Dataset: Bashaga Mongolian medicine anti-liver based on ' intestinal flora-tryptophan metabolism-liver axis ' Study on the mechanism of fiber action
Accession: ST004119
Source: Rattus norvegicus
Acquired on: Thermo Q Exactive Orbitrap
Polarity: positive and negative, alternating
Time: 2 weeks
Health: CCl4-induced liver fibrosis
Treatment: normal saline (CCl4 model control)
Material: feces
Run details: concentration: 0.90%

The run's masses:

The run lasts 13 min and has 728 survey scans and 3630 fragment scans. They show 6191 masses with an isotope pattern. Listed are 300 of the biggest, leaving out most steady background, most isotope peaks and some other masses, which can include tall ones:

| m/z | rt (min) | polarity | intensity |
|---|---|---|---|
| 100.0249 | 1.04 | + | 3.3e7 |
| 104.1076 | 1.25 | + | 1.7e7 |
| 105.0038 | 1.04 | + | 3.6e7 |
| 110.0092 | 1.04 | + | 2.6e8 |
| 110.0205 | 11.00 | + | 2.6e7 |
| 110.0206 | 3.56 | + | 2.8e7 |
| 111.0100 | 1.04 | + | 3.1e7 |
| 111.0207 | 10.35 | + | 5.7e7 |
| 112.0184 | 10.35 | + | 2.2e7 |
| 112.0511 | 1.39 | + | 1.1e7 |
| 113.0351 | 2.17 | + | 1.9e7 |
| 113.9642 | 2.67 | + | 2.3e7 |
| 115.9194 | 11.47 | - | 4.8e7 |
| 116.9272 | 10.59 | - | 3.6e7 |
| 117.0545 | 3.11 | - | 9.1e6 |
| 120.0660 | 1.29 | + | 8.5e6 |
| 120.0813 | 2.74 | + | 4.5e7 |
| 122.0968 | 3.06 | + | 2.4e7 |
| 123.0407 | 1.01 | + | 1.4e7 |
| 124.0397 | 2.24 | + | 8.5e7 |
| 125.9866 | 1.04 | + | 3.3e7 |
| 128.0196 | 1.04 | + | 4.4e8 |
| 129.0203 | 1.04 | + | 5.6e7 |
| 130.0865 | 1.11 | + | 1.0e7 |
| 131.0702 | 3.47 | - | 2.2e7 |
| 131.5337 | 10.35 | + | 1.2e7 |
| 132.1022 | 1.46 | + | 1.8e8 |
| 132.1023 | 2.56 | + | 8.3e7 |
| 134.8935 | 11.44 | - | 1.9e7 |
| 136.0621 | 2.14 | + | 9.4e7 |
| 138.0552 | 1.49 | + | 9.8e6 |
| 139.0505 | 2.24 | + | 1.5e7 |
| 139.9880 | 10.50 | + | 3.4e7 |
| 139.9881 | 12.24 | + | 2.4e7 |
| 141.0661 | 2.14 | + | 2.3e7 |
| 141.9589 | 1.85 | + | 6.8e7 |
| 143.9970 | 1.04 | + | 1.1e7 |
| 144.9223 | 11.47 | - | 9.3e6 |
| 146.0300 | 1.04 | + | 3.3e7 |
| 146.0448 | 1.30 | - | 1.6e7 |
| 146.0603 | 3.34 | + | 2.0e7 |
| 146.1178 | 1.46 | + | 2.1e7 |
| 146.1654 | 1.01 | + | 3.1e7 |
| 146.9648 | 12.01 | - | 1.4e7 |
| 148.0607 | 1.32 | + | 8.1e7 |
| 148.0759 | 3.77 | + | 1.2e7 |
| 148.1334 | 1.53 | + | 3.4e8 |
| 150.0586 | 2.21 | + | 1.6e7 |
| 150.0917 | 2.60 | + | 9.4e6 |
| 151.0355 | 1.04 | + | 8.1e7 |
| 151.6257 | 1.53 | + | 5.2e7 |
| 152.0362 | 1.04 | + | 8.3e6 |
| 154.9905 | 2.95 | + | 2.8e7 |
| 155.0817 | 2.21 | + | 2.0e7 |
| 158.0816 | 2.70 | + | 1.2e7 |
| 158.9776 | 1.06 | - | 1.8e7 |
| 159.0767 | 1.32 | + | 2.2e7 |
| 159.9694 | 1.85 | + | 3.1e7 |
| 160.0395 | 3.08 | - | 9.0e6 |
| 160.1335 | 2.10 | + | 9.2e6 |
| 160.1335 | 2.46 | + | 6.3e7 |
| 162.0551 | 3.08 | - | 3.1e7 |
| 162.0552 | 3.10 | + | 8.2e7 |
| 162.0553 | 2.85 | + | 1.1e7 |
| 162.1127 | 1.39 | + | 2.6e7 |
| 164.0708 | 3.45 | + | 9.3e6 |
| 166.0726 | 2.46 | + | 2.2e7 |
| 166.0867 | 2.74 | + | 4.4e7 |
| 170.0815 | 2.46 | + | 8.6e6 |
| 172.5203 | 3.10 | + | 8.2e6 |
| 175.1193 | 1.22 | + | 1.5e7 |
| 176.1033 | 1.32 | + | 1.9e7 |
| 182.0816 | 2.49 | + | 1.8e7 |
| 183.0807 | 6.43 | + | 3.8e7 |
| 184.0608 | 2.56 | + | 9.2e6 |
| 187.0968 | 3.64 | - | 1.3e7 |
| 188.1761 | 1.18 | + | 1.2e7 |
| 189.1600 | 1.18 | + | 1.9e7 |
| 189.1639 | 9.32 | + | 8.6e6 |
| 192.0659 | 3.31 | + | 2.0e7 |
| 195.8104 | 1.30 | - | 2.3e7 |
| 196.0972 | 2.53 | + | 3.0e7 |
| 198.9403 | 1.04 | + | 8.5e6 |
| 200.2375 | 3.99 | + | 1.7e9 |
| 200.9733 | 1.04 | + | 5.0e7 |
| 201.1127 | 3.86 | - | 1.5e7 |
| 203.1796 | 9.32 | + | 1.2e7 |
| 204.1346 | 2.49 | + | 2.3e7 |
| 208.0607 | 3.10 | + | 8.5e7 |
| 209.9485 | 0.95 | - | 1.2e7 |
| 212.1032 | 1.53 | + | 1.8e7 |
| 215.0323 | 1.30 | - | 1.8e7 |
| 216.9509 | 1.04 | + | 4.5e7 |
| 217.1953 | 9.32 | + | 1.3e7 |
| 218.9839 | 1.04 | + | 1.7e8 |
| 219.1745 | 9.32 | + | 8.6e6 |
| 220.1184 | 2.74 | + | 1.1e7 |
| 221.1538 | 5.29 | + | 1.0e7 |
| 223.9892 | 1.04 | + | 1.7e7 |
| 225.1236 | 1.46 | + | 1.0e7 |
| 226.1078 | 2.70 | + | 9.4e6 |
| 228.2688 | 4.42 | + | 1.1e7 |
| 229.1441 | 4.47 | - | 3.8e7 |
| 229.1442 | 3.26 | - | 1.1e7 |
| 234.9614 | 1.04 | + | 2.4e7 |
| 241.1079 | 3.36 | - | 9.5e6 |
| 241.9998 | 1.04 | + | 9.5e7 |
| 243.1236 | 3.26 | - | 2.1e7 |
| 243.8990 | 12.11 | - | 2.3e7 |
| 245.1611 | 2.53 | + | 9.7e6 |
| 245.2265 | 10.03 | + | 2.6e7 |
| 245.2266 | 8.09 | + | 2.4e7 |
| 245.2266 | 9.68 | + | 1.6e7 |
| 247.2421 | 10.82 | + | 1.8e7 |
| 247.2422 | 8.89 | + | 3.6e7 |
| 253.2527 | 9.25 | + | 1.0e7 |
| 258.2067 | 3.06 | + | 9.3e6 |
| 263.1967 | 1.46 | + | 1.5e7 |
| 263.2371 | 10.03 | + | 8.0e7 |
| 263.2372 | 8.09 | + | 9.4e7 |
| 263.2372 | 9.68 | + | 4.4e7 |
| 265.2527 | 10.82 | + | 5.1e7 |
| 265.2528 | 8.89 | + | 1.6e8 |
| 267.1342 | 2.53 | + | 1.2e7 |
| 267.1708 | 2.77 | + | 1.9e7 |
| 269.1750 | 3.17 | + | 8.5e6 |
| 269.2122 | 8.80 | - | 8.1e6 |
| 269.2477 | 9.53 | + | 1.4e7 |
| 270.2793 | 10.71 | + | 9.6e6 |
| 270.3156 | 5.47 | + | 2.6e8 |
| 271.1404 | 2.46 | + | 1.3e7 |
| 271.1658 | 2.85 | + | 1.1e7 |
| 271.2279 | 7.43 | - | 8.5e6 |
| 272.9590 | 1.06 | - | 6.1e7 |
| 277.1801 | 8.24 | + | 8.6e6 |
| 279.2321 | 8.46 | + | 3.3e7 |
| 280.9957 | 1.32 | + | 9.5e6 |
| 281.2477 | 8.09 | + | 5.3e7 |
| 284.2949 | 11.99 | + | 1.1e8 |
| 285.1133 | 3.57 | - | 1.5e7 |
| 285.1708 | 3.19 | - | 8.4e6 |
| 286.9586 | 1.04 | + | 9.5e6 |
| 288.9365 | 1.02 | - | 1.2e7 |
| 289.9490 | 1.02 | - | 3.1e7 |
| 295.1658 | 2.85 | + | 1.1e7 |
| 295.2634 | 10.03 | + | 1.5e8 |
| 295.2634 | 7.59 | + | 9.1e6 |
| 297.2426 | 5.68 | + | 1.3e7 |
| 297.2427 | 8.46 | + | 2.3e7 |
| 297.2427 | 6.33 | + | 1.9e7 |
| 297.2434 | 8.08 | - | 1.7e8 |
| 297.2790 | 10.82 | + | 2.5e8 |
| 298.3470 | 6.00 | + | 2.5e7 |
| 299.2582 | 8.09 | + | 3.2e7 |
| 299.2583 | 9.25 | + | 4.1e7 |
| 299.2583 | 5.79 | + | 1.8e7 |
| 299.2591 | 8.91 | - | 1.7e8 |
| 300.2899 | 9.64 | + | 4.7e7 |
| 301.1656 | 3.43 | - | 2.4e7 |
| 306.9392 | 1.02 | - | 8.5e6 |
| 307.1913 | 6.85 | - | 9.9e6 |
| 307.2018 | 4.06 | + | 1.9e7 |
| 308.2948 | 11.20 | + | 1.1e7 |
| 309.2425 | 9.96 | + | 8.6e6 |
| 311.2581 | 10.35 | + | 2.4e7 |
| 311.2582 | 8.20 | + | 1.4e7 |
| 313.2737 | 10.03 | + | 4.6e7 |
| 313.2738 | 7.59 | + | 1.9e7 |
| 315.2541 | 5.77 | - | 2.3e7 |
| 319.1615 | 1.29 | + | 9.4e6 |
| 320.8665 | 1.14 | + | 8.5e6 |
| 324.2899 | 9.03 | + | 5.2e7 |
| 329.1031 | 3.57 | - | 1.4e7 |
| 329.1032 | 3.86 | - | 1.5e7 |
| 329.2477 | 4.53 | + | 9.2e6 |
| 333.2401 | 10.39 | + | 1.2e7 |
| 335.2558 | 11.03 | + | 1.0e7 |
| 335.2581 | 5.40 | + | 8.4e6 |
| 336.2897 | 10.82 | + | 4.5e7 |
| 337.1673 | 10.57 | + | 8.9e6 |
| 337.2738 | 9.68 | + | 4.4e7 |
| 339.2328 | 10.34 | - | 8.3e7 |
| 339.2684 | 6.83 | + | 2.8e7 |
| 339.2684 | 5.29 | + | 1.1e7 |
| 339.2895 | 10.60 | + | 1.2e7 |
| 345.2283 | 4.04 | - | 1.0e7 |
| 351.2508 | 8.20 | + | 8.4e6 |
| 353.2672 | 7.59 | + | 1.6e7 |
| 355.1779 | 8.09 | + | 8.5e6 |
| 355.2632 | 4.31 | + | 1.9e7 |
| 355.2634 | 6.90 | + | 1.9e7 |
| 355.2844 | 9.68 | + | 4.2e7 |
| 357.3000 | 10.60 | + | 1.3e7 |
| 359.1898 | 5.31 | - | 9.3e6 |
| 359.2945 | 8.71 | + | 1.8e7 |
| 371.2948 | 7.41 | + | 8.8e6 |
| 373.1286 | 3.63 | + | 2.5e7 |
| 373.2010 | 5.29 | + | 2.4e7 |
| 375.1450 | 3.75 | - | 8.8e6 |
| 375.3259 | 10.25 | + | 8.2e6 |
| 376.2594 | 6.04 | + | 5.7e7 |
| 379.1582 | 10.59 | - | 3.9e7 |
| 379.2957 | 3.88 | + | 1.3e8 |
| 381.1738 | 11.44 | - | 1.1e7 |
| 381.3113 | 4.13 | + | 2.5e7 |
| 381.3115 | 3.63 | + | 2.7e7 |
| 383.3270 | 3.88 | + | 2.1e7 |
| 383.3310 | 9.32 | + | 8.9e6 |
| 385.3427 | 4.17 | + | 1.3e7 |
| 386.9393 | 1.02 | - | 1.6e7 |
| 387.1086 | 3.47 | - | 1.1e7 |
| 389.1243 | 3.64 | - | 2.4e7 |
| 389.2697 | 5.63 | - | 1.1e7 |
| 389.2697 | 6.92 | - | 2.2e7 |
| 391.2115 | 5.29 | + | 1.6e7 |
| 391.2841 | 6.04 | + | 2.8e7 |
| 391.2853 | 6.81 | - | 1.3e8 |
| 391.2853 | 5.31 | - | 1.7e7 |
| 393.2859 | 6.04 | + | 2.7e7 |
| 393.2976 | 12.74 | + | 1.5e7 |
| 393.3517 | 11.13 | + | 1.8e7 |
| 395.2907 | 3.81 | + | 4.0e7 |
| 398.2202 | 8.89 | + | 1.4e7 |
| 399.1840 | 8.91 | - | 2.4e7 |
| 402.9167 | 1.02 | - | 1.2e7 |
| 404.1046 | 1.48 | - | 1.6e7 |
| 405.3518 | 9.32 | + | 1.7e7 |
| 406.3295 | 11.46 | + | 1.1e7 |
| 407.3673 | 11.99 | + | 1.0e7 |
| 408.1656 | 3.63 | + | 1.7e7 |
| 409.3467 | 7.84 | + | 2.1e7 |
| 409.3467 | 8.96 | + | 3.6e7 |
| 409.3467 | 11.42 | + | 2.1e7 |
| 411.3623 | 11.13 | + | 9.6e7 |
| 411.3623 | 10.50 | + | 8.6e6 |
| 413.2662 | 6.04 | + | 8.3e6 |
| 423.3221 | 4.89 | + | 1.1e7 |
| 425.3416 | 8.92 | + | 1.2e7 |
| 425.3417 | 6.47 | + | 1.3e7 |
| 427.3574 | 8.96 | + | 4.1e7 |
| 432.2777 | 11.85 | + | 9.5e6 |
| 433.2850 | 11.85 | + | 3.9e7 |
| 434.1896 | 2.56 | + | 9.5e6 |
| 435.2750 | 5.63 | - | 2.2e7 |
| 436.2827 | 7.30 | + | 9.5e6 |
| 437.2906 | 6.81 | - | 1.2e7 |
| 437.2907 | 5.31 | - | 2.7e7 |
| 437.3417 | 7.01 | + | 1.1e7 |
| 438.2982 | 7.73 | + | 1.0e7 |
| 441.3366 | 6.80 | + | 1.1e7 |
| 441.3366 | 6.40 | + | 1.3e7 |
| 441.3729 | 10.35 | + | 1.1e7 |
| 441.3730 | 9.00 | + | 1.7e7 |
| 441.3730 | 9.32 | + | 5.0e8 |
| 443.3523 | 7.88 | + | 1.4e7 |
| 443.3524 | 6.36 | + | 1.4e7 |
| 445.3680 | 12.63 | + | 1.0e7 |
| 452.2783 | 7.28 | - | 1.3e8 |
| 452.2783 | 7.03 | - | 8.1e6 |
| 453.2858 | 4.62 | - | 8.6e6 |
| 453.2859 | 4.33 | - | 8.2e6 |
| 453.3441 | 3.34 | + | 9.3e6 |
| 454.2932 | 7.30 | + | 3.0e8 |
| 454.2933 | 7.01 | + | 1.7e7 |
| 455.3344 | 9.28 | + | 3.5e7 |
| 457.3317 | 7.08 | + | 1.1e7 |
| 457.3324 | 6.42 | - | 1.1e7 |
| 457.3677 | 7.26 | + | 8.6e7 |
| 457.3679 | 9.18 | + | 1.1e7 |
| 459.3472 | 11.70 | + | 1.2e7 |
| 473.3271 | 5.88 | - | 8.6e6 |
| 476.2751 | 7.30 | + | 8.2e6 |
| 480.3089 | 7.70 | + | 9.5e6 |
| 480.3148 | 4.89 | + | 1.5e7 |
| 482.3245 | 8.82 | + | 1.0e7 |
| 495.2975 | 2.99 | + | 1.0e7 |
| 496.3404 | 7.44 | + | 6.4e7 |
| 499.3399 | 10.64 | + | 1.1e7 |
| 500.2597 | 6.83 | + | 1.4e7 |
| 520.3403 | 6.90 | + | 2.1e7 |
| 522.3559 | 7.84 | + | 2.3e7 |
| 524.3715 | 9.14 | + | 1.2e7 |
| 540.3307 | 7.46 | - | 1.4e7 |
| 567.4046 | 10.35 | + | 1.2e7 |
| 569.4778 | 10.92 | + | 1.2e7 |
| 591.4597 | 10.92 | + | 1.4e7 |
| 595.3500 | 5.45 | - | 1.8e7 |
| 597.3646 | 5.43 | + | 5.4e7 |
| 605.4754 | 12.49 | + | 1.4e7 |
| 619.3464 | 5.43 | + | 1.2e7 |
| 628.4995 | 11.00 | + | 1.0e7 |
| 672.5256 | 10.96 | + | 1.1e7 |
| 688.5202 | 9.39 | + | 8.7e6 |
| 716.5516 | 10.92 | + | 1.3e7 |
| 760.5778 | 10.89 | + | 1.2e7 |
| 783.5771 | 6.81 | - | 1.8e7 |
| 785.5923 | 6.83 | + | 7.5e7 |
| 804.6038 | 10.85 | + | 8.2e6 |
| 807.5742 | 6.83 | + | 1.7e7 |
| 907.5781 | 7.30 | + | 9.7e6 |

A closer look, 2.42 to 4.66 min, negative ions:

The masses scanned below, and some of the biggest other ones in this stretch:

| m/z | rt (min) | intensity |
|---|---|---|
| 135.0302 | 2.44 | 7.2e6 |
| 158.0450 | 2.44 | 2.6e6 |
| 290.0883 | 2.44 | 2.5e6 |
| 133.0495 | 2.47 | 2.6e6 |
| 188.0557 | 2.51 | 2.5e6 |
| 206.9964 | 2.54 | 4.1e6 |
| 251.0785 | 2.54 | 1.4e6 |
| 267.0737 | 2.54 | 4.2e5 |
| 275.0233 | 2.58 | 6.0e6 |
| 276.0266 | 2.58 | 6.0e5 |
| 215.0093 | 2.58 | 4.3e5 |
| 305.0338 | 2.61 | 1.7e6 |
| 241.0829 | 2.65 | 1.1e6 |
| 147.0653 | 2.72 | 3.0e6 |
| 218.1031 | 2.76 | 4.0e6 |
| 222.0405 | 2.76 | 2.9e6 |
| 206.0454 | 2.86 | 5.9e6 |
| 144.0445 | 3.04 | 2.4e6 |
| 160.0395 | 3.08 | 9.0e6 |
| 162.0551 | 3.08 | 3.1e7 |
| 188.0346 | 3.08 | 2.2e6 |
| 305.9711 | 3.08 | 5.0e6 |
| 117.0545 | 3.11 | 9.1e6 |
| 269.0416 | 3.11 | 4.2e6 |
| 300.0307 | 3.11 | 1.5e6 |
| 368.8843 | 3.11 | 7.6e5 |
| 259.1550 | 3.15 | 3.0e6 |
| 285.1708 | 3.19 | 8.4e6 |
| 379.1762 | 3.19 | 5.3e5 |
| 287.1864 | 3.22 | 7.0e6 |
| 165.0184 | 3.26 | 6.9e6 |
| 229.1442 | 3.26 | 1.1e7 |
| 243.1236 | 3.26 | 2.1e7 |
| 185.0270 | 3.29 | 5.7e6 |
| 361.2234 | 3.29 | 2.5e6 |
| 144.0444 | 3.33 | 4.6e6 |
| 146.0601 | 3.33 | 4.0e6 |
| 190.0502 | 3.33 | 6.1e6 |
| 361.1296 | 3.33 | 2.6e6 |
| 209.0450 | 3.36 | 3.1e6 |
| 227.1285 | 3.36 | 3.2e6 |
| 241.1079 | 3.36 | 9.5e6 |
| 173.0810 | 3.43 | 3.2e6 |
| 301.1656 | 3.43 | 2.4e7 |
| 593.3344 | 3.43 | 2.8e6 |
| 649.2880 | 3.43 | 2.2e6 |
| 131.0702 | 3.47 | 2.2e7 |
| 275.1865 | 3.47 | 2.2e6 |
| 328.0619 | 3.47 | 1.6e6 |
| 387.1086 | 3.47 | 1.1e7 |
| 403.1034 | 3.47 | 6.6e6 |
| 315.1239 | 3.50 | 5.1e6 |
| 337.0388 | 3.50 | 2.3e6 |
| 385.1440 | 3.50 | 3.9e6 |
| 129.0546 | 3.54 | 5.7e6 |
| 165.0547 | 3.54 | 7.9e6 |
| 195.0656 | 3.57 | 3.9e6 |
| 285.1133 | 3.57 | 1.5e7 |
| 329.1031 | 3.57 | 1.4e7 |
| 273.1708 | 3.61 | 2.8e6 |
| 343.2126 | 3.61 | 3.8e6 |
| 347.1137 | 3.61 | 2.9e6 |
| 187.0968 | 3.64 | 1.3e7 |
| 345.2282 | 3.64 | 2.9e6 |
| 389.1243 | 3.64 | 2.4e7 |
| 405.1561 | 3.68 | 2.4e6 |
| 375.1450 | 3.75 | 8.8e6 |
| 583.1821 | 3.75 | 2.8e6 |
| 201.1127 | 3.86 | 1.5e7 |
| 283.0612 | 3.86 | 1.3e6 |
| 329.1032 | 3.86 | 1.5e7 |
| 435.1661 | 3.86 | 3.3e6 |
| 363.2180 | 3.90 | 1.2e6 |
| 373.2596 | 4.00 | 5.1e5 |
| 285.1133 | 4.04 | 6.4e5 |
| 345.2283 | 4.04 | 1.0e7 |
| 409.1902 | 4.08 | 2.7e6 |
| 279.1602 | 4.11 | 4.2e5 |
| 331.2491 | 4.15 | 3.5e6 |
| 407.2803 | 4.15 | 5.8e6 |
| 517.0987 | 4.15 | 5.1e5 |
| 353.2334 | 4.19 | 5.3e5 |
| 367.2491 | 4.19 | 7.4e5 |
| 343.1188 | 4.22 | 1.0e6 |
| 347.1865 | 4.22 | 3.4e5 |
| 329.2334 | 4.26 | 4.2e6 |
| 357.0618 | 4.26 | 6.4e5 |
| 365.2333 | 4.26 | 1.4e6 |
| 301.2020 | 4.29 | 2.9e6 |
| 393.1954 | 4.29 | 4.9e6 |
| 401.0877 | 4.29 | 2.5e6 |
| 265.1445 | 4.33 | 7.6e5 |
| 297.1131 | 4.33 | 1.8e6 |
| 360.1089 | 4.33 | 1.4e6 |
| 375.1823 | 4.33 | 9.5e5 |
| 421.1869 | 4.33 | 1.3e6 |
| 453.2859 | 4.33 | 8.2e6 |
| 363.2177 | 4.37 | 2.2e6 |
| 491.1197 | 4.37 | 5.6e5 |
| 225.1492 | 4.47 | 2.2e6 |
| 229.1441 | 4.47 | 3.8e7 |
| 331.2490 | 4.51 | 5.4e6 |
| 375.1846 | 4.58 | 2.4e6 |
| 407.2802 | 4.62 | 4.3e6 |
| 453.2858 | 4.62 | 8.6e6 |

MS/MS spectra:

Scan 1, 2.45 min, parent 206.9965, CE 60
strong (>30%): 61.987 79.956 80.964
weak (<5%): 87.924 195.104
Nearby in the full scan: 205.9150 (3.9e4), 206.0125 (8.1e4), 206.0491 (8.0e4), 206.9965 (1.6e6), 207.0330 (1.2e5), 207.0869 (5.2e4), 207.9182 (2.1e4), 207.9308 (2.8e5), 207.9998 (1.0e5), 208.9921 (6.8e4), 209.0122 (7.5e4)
Likely inorganic or metal-containing ion.

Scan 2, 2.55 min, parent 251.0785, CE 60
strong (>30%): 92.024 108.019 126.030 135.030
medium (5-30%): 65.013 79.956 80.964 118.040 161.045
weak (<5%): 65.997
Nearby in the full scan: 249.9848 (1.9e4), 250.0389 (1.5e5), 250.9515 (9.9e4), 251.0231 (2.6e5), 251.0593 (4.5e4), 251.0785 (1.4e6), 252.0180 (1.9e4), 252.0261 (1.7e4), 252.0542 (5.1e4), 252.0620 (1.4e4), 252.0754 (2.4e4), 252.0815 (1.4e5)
Ion formula probably C10H11N4O4-. The call may need more than this one scan.

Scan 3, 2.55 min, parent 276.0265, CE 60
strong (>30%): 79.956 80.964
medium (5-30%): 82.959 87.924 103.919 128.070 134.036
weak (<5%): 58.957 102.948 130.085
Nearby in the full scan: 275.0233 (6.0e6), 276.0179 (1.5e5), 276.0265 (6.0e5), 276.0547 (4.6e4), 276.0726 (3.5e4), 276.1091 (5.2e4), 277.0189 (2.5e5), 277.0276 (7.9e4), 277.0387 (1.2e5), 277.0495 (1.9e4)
Likely inorganic or metal-containing ion.

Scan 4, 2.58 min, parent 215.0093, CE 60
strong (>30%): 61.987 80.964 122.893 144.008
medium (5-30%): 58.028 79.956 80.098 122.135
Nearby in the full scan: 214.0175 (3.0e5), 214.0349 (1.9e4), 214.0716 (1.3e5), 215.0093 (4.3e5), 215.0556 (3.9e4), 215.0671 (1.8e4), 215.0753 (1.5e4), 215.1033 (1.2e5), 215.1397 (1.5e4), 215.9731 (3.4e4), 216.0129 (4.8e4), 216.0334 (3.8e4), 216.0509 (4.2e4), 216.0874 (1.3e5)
Likely inorganic or metal-containing ion.

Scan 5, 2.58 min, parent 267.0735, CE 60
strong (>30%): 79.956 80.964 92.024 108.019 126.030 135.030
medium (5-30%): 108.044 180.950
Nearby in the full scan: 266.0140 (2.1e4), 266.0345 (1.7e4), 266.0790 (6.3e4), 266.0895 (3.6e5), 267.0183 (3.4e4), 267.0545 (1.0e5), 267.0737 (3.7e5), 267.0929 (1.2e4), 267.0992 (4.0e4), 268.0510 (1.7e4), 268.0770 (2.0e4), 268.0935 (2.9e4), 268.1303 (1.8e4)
C10H12N4O5, seen as [M-H]-; assigned to Inosine, O=c1nc[nH]c2c1ncn2C1OC(CO)C(O)C1O. Class: Purine nucleosides.
Annotated peaks: 108.044: C4H4N4-•; 135.030: C4H7O5-
Chance of each structure for C10H12N4O5 [M-H]-: Inosine, O=c1nc[nH]c2c1ncn2C1OC(CO)C(O)C1O, p=96%; not listed, p=4%

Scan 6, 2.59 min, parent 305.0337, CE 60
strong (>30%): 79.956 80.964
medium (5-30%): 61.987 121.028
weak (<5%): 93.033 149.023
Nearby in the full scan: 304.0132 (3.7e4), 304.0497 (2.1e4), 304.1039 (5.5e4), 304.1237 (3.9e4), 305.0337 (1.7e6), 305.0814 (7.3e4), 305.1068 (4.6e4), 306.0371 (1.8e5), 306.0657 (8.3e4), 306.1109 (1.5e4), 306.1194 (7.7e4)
Ion formula probably C11H13O8S-.

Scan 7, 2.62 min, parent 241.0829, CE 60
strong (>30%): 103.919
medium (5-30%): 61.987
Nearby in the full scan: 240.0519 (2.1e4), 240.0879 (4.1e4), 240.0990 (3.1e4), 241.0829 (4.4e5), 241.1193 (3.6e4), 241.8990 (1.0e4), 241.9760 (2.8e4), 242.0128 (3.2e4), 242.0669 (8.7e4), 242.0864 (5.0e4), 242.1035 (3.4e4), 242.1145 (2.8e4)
Likely inorganic or metal-containing ion.

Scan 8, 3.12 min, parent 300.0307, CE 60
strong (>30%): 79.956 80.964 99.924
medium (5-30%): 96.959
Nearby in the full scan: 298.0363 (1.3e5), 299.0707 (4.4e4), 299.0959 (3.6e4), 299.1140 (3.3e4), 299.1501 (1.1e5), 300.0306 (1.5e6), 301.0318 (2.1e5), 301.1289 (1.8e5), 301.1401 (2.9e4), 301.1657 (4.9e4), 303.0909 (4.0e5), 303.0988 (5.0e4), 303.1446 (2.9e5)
Likely inorganic or metal-containing ion.

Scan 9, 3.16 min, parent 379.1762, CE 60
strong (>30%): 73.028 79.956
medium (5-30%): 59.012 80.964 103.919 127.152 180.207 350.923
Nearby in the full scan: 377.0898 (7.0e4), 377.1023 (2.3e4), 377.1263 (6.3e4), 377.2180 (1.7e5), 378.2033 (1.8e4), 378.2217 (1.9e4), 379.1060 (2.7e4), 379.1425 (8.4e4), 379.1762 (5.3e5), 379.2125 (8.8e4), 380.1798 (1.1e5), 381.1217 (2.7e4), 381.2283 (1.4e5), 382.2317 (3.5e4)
Ion formula probably C20H27O7-. Much of the strong signal is not assigned to this ion.

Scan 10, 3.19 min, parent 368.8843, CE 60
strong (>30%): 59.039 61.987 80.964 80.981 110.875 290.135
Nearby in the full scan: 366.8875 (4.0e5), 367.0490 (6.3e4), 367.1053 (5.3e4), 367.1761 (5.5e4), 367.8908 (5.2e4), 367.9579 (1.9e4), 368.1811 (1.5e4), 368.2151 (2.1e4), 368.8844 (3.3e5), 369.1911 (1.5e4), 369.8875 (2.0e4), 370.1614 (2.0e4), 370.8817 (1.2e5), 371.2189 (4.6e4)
Likely inorganic or metal-containing ion.

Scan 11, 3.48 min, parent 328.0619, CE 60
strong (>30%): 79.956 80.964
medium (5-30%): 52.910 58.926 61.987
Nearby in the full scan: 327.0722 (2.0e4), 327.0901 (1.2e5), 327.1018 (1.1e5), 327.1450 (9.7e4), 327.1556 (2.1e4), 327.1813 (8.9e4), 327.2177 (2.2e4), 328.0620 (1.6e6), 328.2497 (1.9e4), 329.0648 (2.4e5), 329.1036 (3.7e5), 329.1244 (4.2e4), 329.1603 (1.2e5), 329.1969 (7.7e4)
Likely inorganic or metal-containing ion.

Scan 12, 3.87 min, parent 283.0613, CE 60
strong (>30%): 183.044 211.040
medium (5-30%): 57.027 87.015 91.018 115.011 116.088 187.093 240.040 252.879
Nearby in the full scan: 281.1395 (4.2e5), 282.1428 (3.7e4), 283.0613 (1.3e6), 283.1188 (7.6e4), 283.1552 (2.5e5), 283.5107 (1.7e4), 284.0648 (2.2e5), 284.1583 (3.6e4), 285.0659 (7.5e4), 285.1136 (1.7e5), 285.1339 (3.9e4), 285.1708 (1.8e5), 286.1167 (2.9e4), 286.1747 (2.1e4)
C16H11O5-; most likely C16H12O5 as [M-H]-. No structure assigned.

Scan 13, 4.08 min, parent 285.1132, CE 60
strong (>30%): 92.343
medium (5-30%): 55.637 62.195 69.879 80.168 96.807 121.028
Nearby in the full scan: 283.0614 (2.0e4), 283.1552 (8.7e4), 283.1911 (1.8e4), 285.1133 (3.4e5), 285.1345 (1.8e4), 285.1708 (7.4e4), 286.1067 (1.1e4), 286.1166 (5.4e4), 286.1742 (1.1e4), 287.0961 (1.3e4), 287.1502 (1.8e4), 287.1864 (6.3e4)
Ion formula probably C17H17O4-. This scan alone may not settle the call. Much of the strong signal is not assigned to this ion.

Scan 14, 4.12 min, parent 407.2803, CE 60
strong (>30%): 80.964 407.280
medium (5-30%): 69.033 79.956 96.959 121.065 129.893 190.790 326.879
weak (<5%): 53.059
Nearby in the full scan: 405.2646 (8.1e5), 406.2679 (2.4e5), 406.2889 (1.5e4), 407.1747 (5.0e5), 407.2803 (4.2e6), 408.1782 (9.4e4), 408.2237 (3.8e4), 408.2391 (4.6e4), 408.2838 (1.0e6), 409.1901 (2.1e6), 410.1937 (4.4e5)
Ion formula probably C24H39O5-. This scan alone may not settle the call. Much of the strong signal is not assigned to this ion.

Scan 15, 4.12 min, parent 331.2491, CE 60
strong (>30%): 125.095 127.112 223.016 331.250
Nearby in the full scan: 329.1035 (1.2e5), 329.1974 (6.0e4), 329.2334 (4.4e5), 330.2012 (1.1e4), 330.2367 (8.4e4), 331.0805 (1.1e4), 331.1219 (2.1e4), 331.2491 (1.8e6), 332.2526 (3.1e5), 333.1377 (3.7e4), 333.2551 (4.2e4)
Ion formula probably C18H35O5-.

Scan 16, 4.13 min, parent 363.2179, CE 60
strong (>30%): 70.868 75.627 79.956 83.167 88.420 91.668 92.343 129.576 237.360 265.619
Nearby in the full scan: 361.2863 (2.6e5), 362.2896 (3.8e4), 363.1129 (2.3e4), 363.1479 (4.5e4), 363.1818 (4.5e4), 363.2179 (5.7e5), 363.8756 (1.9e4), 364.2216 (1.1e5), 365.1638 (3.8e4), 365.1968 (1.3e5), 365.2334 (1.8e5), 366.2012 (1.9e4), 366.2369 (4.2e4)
Composition C21H31O5-; not identified further. This scan alone may not settle the call. Much of the strong signal is not assigned to this ion.

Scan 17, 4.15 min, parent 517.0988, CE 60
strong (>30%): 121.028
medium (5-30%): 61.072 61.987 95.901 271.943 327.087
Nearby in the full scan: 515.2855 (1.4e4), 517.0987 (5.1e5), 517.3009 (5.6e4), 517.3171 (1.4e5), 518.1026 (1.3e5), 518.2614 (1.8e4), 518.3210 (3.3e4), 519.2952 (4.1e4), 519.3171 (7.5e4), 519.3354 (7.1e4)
Ion formula probably C24H21O13-. This scan alone may not settle the call.

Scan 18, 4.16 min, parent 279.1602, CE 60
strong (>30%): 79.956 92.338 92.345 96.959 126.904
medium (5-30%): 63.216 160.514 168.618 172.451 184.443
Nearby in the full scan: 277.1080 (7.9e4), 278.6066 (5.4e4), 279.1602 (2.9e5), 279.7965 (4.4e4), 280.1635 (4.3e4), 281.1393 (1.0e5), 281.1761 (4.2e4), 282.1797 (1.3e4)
Ion formula probably C16H23O4-. Much of the strong signal is not assigned to this ion.

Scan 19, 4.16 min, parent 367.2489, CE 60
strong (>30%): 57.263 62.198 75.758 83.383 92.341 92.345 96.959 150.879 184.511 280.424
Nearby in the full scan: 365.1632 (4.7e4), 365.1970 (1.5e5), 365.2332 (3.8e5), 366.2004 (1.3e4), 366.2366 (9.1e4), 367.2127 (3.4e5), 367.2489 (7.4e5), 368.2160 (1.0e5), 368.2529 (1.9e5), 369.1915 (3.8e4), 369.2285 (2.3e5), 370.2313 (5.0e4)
Ion formula probably C21H35O5-. Much of the strong signal is not assigned to this ion.

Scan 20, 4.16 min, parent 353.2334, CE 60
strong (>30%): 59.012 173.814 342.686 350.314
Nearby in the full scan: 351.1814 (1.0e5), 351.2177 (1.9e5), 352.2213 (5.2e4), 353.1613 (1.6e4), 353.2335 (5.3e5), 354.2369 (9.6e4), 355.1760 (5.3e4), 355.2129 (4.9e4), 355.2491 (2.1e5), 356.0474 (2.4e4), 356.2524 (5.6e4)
Ion formula probably C20H33O5-. Much of the strong signal is not assigned to this ion.

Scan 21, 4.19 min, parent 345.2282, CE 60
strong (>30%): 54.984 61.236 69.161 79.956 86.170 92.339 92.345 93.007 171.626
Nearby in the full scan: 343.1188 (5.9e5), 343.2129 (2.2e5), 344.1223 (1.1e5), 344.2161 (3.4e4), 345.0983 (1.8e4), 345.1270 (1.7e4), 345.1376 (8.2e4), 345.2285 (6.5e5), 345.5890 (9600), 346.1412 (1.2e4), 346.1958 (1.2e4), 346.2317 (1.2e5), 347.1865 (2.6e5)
Ion formula probably C18H33O6-. This scan alone may not settle the call. Much of the strong signal is not assigned to this ion.

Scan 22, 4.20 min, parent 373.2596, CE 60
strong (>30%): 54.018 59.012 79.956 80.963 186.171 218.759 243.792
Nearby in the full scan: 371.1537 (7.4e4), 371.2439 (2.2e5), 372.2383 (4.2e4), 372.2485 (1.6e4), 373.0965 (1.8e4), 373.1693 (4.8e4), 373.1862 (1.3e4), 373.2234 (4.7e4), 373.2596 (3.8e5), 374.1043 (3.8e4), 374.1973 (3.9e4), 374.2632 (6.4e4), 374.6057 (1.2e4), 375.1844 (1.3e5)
Ion formula probably C20H37O6-. This scan alone may not settle the call. Much of the strong signal is not assigned to this ion.

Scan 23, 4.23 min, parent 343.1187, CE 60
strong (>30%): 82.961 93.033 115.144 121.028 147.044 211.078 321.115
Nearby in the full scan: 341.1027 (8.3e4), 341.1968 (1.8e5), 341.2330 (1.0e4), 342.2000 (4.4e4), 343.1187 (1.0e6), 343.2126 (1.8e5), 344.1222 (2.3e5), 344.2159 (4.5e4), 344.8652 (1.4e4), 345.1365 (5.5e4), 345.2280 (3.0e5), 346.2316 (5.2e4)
Ion formula probably C19H19O6-. Much of the strong signal is not assigned to this ion.

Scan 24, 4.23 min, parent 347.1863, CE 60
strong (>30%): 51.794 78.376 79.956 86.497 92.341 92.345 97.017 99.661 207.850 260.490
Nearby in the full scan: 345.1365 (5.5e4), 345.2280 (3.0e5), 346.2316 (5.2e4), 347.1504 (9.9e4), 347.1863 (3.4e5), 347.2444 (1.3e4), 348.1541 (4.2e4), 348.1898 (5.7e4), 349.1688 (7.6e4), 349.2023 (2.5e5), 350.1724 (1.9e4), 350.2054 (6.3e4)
Ion formula probably C20H27O5-. Much of the strong signal is not assigned to this ion.

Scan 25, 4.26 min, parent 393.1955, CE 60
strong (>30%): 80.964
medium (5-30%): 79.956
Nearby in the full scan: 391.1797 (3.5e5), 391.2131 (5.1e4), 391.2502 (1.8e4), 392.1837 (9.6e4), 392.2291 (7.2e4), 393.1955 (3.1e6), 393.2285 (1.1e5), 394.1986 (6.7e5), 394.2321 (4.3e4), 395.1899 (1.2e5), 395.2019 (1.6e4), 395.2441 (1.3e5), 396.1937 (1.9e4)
Ion formula probably C18H33O7S-. This scan alone may not settle the call.

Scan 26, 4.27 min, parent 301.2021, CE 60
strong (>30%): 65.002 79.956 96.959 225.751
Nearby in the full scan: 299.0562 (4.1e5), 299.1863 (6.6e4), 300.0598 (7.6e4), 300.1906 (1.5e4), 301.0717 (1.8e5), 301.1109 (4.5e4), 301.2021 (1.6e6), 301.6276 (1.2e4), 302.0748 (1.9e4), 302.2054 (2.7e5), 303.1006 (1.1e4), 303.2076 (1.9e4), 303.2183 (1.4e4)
Composition C16H29O5-; not identified further. Much of the strong signal is not assigned to this ion.

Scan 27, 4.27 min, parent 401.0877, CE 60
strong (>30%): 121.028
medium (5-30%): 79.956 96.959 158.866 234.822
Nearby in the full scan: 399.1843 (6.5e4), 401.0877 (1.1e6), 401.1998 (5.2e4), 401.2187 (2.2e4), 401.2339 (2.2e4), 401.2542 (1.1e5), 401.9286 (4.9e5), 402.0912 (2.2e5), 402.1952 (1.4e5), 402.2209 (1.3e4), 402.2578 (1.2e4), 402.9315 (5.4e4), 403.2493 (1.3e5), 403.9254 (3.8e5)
Ion formula probably C20H17O9-. This scan alone may not settle the call.

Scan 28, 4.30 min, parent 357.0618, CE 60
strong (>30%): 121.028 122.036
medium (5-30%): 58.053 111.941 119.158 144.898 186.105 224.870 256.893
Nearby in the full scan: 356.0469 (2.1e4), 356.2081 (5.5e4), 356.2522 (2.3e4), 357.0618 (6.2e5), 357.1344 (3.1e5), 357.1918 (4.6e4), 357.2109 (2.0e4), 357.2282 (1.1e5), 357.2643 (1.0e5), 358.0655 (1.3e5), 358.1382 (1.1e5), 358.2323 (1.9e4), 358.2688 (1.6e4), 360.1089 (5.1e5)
Ion formula probably C18H13O8-. Much of the strong signal is not assigned to this ion.

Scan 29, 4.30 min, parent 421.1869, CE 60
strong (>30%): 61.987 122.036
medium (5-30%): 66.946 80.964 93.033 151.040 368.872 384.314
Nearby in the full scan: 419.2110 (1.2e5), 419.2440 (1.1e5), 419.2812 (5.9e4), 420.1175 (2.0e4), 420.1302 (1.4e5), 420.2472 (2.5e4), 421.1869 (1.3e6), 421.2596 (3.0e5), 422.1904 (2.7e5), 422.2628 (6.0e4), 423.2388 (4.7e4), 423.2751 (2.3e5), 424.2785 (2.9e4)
Ion formula probably C22H29O8-. This scan alone may not settle the call. Much of the strong signal is not assigned to this ion.

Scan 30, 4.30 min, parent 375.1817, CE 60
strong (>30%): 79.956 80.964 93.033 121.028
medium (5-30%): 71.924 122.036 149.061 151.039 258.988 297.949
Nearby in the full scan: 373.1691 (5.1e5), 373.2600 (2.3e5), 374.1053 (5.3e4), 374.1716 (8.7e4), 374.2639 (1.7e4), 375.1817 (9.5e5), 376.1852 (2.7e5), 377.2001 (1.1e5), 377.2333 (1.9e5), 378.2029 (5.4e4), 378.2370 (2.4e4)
Ion formula probably C21H27O6-. Much of the strong signal is not assigned to this ion.

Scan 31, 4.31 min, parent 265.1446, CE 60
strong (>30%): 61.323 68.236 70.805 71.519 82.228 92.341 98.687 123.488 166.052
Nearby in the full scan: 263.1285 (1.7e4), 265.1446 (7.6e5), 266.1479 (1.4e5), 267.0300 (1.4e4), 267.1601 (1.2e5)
Ion formula probably C15H21O4-. This scan alone may not settle the call. Much of the strong signal is not assigned to this ion.

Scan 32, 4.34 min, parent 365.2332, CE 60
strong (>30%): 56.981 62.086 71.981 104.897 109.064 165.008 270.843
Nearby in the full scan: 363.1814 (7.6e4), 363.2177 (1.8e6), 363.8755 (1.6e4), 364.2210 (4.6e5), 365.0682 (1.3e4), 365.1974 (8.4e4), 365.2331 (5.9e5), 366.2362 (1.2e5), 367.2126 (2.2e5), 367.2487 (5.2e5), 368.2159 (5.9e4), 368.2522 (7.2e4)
Ion formula probably C21H33O5-. This scan alone may not settle the call. Much of the strong signal is not assigned to this ion.

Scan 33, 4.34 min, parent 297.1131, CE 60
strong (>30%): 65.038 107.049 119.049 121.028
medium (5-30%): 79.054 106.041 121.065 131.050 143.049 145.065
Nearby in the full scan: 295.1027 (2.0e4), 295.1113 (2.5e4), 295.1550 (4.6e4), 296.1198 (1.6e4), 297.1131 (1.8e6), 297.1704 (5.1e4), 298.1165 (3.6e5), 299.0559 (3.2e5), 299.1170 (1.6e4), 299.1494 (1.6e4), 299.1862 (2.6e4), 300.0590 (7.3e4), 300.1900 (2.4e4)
Tentatively Enterolactone, O=C1OCC(Cc2cccc(O)c2)C1Cc1cccc(O)c1 (C18H18O4, [M-H]-).

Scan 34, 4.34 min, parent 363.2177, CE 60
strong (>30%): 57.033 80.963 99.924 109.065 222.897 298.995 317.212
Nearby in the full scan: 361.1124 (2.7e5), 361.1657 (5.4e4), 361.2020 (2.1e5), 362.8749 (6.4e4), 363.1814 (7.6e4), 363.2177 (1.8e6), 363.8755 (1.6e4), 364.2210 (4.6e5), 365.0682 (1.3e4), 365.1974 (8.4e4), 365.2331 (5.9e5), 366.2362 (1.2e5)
Ion formula probably C21H31O5-. Much of the strong signal is not assigned to this ion.

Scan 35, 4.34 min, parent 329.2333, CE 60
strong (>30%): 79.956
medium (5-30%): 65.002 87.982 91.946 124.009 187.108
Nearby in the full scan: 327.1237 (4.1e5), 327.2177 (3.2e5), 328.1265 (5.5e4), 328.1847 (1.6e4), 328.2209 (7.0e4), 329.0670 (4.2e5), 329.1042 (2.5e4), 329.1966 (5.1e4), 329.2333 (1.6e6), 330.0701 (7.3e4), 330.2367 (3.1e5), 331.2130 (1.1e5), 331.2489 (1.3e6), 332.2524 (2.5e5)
Ion formula probably C18H33O5-. This scan alone may not settle the call. Much of the strong signal is not assigned to this ion.

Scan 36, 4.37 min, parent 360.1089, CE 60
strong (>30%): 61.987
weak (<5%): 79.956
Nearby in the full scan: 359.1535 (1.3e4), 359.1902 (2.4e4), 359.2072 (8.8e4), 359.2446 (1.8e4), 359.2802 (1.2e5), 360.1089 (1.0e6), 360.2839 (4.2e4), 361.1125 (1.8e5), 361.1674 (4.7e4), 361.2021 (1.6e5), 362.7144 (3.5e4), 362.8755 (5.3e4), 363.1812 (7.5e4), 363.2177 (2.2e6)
Elutes with scan 33, and the two masses fit one molecule, C18H18O4, as [M-H]- there and [M+NO3]- here. The ion is then C18H18NO7-.

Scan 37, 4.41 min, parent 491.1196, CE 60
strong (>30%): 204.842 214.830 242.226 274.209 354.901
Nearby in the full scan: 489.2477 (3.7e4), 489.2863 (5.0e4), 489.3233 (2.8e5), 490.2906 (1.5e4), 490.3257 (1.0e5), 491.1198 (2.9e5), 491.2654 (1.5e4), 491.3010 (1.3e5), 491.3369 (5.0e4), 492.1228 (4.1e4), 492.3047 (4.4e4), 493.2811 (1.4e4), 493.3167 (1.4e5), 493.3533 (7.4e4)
Ion formula probably C23H23O12-. Much of the strong signal is not assigned to this ion. The spectrum may be mixed.

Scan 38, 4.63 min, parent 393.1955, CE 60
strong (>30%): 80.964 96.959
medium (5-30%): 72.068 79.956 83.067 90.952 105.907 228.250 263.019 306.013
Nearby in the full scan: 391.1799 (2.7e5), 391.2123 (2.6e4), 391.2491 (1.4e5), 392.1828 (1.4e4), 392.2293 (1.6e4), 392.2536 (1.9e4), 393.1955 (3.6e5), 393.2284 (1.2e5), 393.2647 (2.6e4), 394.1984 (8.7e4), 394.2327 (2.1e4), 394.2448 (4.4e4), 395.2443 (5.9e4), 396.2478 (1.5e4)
Ion formula probably C18H33O7S-. This ion alone may not settle the call.

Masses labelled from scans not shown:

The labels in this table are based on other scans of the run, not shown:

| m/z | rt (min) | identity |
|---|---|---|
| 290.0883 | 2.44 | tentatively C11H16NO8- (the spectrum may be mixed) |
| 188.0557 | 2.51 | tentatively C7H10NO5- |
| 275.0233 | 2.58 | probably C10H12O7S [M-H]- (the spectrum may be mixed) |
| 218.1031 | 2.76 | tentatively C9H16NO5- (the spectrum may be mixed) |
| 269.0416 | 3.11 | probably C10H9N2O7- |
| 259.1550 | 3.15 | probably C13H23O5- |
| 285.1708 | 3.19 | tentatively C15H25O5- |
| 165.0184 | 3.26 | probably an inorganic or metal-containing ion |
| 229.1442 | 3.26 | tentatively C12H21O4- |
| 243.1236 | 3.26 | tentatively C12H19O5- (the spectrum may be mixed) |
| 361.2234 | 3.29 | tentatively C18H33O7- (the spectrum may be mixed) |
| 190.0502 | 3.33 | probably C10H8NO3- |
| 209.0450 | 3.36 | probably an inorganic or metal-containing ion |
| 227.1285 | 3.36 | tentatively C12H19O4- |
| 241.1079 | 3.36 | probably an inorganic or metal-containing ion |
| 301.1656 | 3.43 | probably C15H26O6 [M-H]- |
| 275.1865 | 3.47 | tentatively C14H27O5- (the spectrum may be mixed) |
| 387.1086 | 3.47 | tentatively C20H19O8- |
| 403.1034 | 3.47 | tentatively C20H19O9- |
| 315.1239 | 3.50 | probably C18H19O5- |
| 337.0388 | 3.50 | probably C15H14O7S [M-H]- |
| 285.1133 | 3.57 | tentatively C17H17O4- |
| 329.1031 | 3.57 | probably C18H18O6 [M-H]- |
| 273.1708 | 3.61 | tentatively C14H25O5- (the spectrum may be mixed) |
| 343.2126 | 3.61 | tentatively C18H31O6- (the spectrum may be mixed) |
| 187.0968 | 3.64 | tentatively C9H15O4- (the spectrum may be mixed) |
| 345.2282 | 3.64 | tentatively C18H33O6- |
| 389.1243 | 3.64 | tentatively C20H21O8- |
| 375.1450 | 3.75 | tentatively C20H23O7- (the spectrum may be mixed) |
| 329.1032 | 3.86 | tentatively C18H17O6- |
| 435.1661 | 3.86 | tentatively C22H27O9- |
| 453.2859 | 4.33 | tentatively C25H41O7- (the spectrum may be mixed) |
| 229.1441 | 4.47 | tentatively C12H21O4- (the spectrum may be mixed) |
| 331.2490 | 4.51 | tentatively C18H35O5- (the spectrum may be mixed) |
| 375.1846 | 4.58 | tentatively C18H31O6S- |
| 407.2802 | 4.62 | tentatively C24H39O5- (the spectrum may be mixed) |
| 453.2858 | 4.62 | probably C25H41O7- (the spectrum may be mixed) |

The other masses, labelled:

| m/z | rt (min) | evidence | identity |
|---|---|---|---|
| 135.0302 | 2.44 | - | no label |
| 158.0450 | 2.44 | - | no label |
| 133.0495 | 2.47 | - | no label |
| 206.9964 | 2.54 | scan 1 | probably an inorganic or metal-containing ion |
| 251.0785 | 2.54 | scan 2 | tentatively C10H11N4O4- |
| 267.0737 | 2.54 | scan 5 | Inosine, C10H12N4O5 [M-H]- |
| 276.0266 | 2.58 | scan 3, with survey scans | probably an isotope peak of 275.0233 |
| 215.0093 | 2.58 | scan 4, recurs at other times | probably an inorganic or metal-containing ion (perhaps background, or a peak's tail) |
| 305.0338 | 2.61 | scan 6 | tentatively C11H13O8S- |
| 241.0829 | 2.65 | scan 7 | probably an inorganic or metal-containing ion |
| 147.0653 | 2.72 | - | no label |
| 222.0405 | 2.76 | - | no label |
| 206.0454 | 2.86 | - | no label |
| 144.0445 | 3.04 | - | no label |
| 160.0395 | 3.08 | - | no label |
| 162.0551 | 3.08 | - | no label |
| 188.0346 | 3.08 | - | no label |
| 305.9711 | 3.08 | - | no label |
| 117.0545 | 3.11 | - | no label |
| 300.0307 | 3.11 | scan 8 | probably an inorganic or metal-containing ion |
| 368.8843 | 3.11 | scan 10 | probably an inorganic or metal-containing ion |
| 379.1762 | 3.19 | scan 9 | tentatively C20H27O7- (the spectrum may be mixed) |
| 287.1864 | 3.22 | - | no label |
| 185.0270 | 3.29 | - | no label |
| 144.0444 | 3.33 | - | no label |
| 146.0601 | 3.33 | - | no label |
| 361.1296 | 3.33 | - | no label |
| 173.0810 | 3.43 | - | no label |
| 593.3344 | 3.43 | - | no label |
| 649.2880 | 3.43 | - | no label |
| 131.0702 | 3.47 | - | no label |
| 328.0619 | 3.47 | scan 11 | probably an inorganic or metal-containing ion |
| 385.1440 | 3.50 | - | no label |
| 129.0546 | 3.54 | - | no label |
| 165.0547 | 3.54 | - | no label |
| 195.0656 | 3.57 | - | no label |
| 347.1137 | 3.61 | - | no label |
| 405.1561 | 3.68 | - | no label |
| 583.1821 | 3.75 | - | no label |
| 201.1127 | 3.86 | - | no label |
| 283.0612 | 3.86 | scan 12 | probably C16H12O5 [M-H]- |
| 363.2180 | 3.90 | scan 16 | probably C21H31O5- (the spectrum may be mixed) |
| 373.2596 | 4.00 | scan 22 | tentatively C20H37O6- (the spectrum may be mixed) |
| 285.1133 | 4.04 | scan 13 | tentatively C17H17O4- (the spectrum may be mixed) |
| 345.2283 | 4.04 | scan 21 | tentatively C18H33O6- (the spectrum may be mixed) |
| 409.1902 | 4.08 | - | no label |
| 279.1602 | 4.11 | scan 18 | tentatively C16H23O4- (the spectrum may be mixed) |
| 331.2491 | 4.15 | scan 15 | tentatively C18H35O5- |
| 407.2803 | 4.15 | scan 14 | tentatively C24H39O5- (the spectrum may be mixed) |
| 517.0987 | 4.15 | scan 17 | tentatively C24H21O13- |
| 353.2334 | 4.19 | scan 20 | tentatively C20H33O5- (the spectrum may be mixed) |
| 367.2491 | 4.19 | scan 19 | tentatively C21H35O5- (the spectrum may be mixed) |
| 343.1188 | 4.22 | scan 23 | tentatively C19H19O6- (the spectrum may be mixed) |
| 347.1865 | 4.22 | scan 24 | tentatively C20H27O5- (the spectrum may be mixed) |
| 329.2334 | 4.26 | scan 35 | tentatively C18H33O5- (the spectrum may be mixed) |
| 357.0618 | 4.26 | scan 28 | tentatively C18H13O8- (the spectrum may be mixed) |
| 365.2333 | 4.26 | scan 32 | tentatively C21H33O5- (the spectrum may be mixed) |
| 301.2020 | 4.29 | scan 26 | probably C16H29O5- (the spectrum may be mixed) |
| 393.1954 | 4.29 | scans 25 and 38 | tentatively C18H33O7S- |
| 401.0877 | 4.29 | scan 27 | tentatively C20H17O9- |
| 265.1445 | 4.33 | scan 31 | tentatively C15H21O4- (the spectrum may be mixed) |
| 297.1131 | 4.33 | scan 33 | tentatively Enterolactone, C18H18O4 [M-H]- |
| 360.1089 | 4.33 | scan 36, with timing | probably [M+NO3]- of the molecule that gives 297.1131 (tentatively Enterolactone) |
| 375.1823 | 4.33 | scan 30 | tentatively C21H27O6- (the spectrum may be mixed) |
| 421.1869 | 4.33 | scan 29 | tentatively C22H29O8- (the spectrum may be mixed) |
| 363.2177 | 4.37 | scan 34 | tentatively C21H31O5- (the spectrum may be mixed) |
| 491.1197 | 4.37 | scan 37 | tentatively C23H23O12- (the spectrum may be mixed) |
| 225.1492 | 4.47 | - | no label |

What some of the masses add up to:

- At 4.33 min, 2 masses probably come from one molecule, tentatively Enterolactone (C18H18O4): 297.1131 [M-H]- and 360.1089 [M+NO3]-.